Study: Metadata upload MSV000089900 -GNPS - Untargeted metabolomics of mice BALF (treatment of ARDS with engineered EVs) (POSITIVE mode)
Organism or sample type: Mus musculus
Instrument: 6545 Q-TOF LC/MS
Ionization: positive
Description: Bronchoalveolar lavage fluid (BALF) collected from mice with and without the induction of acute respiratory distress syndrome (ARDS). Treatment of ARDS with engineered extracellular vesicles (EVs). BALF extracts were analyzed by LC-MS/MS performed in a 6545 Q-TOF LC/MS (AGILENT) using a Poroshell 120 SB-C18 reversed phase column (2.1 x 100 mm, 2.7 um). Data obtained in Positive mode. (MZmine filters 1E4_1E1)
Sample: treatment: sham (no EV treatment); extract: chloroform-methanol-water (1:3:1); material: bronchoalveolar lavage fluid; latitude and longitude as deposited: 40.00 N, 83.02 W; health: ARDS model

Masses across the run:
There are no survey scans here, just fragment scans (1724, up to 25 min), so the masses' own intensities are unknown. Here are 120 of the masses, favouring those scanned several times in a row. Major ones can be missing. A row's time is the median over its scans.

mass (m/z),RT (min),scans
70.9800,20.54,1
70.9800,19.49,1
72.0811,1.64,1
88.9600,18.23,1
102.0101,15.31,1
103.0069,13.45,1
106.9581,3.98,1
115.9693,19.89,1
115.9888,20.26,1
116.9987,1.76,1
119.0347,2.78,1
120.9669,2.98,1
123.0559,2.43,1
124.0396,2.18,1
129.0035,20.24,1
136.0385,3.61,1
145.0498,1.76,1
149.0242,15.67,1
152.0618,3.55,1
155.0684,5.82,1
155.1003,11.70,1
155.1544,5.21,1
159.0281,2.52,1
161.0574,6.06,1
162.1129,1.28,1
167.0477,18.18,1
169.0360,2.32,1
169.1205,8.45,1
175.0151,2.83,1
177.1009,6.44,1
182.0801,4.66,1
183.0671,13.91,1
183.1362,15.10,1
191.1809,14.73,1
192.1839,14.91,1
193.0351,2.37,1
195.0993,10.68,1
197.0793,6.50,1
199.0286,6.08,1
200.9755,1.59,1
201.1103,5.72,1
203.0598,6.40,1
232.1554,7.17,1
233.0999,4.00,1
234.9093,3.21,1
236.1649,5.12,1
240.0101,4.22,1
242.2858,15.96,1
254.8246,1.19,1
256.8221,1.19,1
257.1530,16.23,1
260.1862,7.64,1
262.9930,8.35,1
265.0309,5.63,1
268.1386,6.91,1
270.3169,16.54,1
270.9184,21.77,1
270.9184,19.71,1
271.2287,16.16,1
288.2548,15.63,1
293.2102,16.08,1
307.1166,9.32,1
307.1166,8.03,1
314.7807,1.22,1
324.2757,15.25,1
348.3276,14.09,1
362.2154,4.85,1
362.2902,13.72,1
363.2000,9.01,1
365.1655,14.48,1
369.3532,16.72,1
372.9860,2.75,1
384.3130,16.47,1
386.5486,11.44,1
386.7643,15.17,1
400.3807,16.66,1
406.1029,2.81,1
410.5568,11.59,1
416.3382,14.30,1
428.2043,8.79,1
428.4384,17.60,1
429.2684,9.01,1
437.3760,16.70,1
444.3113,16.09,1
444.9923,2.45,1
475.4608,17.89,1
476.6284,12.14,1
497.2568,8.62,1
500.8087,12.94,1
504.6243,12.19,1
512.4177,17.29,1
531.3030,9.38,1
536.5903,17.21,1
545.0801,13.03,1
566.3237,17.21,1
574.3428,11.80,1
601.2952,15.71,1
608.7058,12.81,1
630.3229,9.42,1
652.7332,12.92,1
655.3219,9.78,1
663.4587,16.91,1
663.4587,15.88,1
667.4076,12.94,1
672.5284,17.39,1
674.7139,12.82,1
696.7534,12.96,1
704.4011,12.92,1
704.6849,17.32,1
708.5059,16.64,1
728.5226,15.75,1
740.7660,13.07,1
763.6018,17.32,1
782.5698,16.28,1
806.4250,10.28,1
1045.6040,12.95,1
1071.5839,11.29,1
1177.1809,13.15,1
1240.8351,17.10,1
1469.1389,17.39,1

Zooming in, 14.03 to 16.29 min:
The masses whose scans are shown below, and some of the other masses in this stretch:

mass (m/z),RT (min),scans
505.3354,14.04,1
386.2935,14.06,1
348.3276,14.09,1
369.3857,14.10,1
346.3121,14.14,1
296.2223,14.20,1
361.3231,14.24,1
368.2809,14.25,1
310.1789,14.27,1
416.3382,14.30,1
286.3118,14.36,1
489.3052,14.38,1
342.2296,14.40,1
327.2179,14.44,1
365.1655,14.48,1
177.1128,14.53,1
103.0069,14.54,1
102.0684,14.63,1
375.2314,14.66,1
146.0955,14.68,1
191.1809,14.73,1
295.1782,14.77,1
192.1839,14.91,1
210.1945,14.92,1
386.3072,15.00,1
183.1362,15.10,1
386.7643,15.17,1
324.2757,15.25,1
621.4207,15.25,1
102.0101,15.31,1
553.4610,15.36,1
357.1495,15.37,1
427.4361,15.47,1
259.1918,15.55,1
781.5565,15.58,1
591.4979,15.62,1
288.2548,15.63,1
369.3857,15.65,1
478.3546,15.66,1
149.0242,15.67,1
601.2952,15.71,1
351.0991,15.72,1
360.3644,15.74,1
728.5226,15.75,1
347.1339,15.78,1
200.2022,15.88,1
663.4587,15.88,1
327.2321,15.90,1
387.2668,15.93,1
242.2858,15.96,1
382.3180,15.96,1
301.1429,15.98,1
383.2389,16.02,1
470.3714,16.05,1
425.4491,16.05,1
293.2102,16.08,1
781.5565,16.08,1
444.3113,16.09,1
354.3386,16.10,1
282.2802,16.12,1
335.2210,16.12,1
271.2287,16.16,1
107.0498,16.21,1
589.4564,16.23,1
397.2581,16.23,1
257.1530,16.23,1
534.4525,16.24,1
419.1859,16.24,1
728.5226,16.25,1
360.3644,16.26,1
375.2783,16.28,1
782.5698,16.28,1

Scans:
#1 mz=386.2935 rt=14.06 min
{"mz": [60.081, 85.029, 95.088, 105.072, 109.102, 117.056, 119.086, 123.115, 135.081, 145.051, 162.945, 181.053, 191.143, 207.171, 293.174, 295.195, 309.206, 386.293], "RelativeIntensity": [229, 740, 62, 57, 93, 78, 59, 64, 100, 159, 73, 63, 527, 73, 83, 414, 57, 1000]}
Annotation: CAR 14:1;O, C21H39NO5, [M+H]+; acylcarnitine by its class-specific fragments. Only the carbons, unsaturation and extra oxygens of the chain are known.
Fragment ions: 60.081: C3H10N+; 85.029: C4H5O2+; 109.102: C8H13+; 119.086: C9H11+; 135.081: C9H11O+; 145.051: C6H9O4+; 191.143: C13H19O+; 309.206: C18H29O4+; 386.293: precursor

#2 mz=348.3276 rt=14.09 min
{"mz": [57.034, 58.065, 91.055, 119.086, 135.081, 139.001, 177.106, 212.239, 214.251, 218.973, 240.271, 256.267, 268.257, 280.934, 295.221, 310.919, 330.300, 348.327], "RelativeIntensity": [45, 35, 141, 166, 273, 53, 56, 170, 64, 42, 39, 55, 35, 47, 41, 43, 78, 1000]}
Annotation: Ion formula probably C23H42NO+.

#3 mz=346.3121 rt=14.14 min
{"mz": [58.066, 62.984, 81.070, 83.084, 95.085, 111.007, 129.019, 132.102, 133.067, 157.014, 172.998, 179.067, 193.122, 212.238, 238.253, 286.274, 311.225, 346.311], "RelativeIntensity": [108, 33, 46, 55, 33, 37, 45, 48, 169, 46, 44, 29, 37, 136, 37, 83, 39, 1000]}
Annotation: Ion formula probably C23H40NO+.

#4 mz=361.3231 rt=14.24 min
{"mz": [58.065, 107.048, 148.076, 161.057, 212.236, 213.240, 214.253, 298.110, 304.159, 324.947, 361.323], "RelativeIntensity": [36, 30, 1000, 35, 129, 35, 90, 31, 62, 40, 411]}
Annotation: Ion formula probably C23H41N2O+. Estimated probability 0.76.
Fragment ions: 148.076: C9H10NO+; 212.236: C14H30N+; 214.253: C14H32N+; 361.323: precursor

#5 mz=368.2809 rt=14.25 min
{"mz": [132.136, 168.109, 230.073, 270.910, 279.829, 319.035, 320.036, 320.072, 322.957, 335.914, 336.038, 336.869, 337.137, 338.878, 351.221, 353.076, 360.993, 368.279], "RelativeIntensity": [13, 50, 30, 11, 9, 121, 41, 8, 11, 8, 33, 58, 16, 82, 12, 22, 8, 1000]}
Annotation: Composition C21H38NO4+; not identified further. This scan alone may not settle the call.

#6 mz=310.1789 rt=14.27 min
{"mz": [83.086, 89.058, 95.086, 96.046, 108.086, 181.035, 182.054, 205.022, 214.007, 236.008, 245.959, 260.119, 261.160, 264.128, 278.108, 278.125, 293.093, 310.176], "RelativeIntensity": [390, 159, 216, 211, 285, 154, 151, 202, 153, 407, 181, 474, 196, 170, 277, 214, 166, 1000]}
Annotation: Not annotated.

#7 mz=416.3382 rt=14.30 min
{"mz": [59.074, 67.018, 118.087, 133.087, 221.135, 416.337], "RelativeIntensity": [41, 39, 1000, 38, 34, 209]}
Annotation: Ion formula probably C23H46NO5+. Estimated probability 0.55.
Fragment ions: 118.087: C5H12NO2+; 416.337: precursor

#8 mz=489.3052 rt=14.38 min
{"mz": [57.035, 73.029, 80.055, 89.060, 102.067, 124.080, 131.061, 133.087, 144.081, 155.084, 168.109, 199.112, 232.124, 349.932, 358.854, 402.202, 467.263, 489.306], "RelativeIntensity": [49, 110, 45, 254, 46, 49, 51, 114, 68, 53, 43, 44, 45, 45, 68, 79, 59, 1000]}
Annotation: No confident match or formula.

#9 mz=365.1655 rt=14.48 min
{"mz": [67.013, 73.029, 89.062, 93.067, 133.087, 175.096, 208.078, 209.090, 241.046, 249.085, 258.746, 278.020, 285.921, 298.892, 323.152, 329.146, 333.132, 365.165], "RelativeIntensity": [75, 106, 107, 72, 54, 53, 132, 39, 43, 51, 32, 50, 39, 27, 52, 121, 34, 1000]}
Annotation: Not annotated.

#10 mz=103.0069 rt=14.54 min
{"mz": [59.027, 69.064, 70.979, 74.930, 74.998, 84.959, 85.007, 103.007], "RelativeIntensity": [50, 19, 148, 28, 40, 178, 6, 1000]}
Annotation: Likely inorganic or metal-containing ion. Estimated probability 0.80.

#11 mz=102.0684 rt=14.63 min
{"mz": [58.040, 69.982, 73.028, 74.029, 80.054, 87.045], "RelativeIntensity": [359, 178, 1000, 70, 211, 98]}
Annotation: No confident match or formula.

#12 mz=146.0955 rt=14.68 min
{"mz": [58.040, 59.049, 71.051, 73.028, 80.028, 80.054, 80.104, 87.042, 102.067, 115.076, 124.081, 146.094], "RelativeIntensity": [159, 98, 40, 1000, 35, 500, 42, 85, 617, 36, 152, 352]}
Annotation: Not annotated.

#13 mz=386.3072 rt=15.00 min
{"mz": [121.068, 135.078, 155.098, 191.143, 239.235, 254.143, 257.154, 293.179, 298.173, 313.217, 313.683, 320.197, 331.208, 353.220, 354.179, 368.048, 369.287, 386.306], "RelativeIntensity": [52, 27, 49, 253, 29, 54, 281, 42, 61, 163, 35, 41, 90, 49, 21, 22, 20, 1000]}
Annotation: Ion C25H40NO2+, likely [M+NH4]+ of C25H36O2; structure open. This scan alone may not settle the call. Estimated probability 0.74.
Fragment ions: 191.143: C13H19O+; 257.154: C17H21O2+; 313.217: C21H29O2+; 386.306: precursor
Candidates for C25H36O2 [M+NH4]+, with the chance of each: 2,2'-Methylenebis(6-tert-butyl-4-ethylphenol), CCc1cc(Cc2cc(CC)cc(C(C)(C)C)c2O)c(O)c(C(C)(C)C)c1 (47%); COc1c(Cc2cc(C)cc(C(C)(C)C)c2OC)cc(C)cc1C(C)(C)C (12%); something else (41%)

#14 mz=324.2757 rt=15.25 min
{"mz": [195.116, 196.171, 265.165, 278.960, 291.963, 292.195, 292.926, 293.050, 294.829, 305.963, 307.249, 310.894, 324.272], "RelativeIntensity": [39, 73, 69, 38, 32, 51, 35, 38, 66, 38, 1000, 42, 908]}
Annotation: Mass differences fit NH3 to 307.249.

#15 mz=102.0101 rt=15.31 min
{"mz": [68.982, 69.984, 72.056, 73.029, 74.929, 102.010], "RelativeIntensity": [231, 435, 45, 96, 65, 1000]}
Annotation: Likely inorganic or metal-containing ion. This scan alone may not settle the call. Estimated probability 0.78.

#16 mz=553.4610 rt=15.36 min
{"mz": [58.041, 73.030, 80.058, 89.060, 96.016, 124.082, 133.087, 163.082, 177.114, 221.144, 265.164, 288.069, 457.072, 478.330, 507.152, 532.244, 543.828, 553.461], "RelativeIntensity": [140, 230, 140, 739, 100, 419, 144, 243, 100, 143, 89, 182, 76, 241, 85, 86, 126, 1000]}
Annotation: Composition C35H62NaO3+; not identified further. Another ion of the same compound would help confirm this.

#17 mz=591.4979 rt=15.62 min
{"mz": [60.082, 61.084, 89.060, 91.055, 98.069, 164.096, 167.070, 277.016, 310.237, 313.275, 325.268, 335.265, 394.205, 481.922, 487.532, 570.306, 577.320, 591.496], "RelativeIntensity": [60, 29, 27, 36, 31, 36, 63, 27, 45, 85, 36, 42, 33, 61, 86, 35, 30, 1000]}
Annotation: Unknown.

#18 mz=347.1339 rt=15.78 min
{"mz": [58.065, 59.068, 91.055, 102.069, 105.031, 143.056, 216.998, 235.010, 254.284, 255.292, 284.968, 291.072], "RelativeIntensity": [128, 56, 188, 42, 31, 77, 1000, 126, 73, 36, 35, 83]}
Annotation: No annotation.

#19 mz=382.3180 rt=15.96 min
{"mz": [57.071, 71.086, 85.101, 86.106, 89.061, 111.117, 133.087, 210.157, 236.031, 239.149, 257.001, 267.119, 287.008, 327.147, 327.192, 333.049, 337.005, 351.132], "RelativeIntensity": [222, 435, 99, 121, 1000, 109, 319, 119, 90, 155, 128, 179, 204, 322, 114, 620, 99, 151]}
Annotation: Ion C19H44NO6+, likely [M+NH4]+ of C19H40O6; structure open. Estimated probability 0.74. Likely class: Organooxygen compounds.
Fragment ions: 57.071: C4H9+; 71.086: C5H11+; 85.101: C6H13+; 89.061: C4H9O2+; 111.117: C8H15+; 133.087: C6H13O3+; 239.149: C10H23O6+
Candidates for C19H40O6 [M+NH4]+, with the chance of each: 3,6,9,12,15-Pentaoxatetracosan-1-ol, CCCCCCCCCOCCOCCOCCOCCOCCO (39%); CCCCCCCC(C)OCCOCCOCCOCCOCCO (4%); CCCCCCC(C)COCCOCCOCCOCCOCCO (3%); CCC(C)CCCCCOCCOCCOCCOCCOCCO (3%); something else (51%)

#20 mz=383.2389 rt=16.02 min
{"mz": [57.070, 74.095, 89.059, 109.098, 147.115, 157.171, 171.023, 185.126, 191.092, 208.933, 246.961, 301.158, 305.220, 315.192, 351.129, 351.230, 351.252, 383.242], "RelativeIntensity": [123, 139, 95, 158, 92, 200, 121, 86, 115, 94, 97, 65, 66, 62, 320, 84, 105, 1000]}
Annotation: Unassigned.

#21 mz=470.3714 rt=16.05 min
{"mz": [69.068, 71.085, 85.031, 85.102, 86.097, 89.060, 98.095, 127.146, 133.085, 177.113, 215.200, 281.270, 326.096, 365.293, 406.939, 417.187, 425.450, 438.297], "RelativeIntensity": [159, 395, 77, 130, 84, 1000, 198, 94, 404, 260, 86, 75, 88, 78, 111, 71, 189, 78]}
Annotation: Ion C23H52NO8+, likely [M+NH4]+ of C23H48O8; structure open.

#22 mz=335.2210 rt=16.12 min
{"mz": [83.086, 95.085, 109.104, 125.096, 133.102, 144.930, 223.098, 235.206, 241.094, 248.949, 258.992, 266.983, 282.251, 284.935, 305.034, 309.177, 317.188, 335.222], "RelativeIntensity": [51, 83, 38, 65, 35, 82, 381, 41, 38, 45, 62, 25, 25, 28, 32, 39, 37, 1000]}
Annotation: Ion formula probably C18H32NaO4+.

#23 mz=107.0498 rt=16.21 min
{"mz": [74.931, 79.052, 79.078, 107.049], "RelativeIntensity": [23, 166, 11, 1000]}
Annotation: Ion formula probably C7H7O+.

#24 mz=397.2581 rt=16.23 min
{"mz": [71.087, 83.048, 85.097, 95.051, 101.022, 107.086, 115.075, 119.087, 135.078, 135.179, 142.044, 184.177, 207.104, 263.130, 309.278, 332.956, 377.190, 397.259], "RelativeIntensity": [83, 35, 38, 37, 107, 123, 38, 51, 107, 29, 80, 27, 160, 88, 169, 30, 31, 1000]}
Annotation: Unassigned.

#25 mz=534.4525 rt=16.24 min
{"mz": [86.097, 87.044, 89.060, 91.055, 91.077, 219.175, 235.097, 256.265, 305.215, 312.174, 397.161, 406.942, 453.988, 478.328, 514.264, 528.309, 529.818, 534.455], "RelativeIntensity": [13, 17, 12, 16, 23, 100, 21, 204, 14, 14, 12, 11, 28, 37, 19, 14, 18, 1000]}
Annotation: Ion formula probably C33H60NO4+. This scan alone may not settle the call. Estimated probability 0.82.
Fragment ions: 86.097: C5H12N+; 87.044: C4H7O2+; 91.055: C7H7+; 219.175: C15H23O+; 235.097: C13H15O4+; 256.265: C16H34NO+; 534.455: precursor

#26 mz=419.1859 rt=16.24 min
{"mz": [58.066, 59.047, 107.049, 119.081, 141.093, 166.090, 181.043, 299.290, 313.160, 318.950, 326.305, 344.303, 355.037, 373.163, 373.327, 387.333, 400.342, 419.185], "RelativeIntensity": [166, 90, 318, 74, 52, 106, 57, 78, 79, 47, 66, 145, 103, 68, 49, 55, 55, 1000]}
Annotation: Ion formula probably C24H28NaO5+. Another ion of the same compound would help confirm this.

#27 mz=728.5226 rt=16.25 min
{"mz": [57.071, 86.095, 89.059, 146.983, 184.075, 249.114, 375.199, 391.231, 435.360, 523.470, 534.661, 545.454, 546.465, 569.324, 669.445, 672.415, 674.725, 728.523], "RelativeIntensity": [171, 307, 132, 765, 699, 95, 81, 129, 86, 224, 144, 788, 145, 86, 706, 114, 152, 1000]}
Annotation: Ion formula probably C38H76NNaO8P+. Estimated probability 0.86. Likely class: Glycerophospholipids.
Fragment ions: 57.071: C4H9+; 146.983: C2H5NaO4P+; 249.114: C14H17O4+; 435.360: C24H52O4P+; 669.445: C35H67NaO8P+; 728.523: precursor

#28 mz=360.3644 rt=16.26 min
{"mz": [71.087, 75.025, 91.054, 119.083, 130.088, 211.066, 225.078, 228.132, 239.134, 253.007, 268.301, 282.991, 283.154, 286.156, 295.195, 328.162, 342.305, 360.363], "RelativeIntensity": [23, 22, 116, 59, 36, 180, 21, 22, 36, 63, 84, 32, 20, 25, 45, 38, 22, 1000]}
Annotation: Ion formula probably C25H46N+.

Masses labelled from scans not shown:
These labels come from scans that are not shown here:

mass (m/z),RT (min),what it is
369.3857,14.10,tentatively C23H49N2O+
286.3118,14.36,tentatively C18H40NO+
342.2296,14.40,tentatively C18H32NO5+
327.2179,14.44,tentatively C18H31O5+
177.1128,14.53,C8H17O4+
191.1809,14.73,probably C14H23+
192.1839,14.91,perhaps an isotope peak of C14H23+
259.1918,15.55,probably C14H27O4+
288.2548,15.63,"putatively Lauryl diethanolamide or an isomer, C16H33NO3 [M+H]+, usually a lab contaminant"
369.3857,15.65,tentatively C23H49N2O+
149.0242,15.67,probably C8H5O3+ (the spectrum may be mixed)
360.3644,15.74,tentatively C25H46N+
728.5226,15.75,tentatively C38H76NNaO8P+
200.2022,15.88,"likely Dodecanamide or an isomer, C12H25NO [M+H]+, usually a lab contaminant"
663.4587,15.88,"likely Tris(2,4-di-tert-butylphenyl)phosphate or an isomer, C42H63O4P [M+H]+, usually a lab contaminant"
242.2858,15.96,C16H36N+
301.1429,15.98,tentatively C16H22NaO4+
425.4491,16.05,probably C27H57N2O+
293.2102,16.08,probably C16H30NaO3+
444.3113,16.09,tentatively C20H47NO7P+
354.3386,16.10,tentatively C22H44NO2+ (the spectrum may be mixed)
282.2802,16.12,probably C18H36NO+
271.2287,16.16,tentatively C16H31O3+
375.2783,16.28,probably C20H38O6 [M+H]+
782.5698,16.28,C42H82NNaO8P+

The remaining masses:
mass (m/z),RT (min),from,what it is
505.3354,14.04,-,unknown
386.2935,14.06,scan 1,"CAR 14:1;O, C21H39NO5 [M+H]+"
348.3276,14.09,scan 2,tentatively C23H42NO+
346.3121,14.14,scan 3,tentatively C23H40NO+
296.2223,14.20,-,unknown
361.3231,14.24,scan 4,tentatively C23H41N2O+
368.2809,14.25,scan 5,probably C21H38NO4+
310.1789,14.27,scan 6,unknown
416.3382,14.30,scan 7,tentatively C23H46NO5+
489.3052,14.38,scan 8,unknown
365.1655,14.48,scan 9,unknown
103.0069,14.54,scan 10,probably an inorganic or metal-containing ion
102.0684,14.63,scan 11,unknown
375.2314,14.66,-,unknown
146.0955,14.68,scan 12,unknown
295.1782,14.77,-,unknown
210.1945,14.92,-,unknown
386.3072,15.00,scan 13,probably C25H36O2 [M+NH4]+
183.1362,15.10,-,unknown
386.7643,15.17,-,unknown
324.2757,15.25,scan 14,unknown
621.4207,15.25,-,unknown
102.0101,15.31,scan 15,probably an inorganic or metal-containing ion
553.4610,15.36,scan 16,probably C35H62NaO3+
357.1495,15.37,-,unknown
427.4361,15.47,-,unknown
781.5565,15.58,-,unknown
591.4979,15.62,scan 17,unknown
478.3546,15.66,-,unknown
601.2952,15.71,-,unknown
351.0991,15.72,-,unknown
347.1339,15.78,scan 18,unknown
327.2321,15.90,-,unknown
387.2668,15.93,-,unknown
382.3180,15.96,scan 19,probably C19H40O6 [M+NH4]+
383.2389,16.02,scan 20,unknown
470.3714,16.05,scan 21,probably C23H48O8 [M+NH4]+
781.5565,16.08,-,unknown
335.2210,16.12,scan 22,tentatively C18H32NaO4+
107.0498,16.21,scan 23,tentatively C7H7O+
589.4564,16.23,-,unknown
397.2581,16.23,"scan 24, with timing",probably [M+Na]+ of the molecule that gives 375.2783 (C20H38O6)
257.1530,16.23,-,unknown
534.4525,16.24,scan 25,tentatively C33H60NO4+
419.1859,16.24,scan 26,tentatively C24H28NaO5+
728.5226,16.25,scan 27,tentatively C38H76NNaO8P+
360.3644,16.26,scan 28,tentatively C25H46N+

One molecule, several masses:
- At 16.28 min, 2 masses probably come from one molecule, C20H38O6: 375.2783 [M+H]+ and 397.2581 [M+Na]+.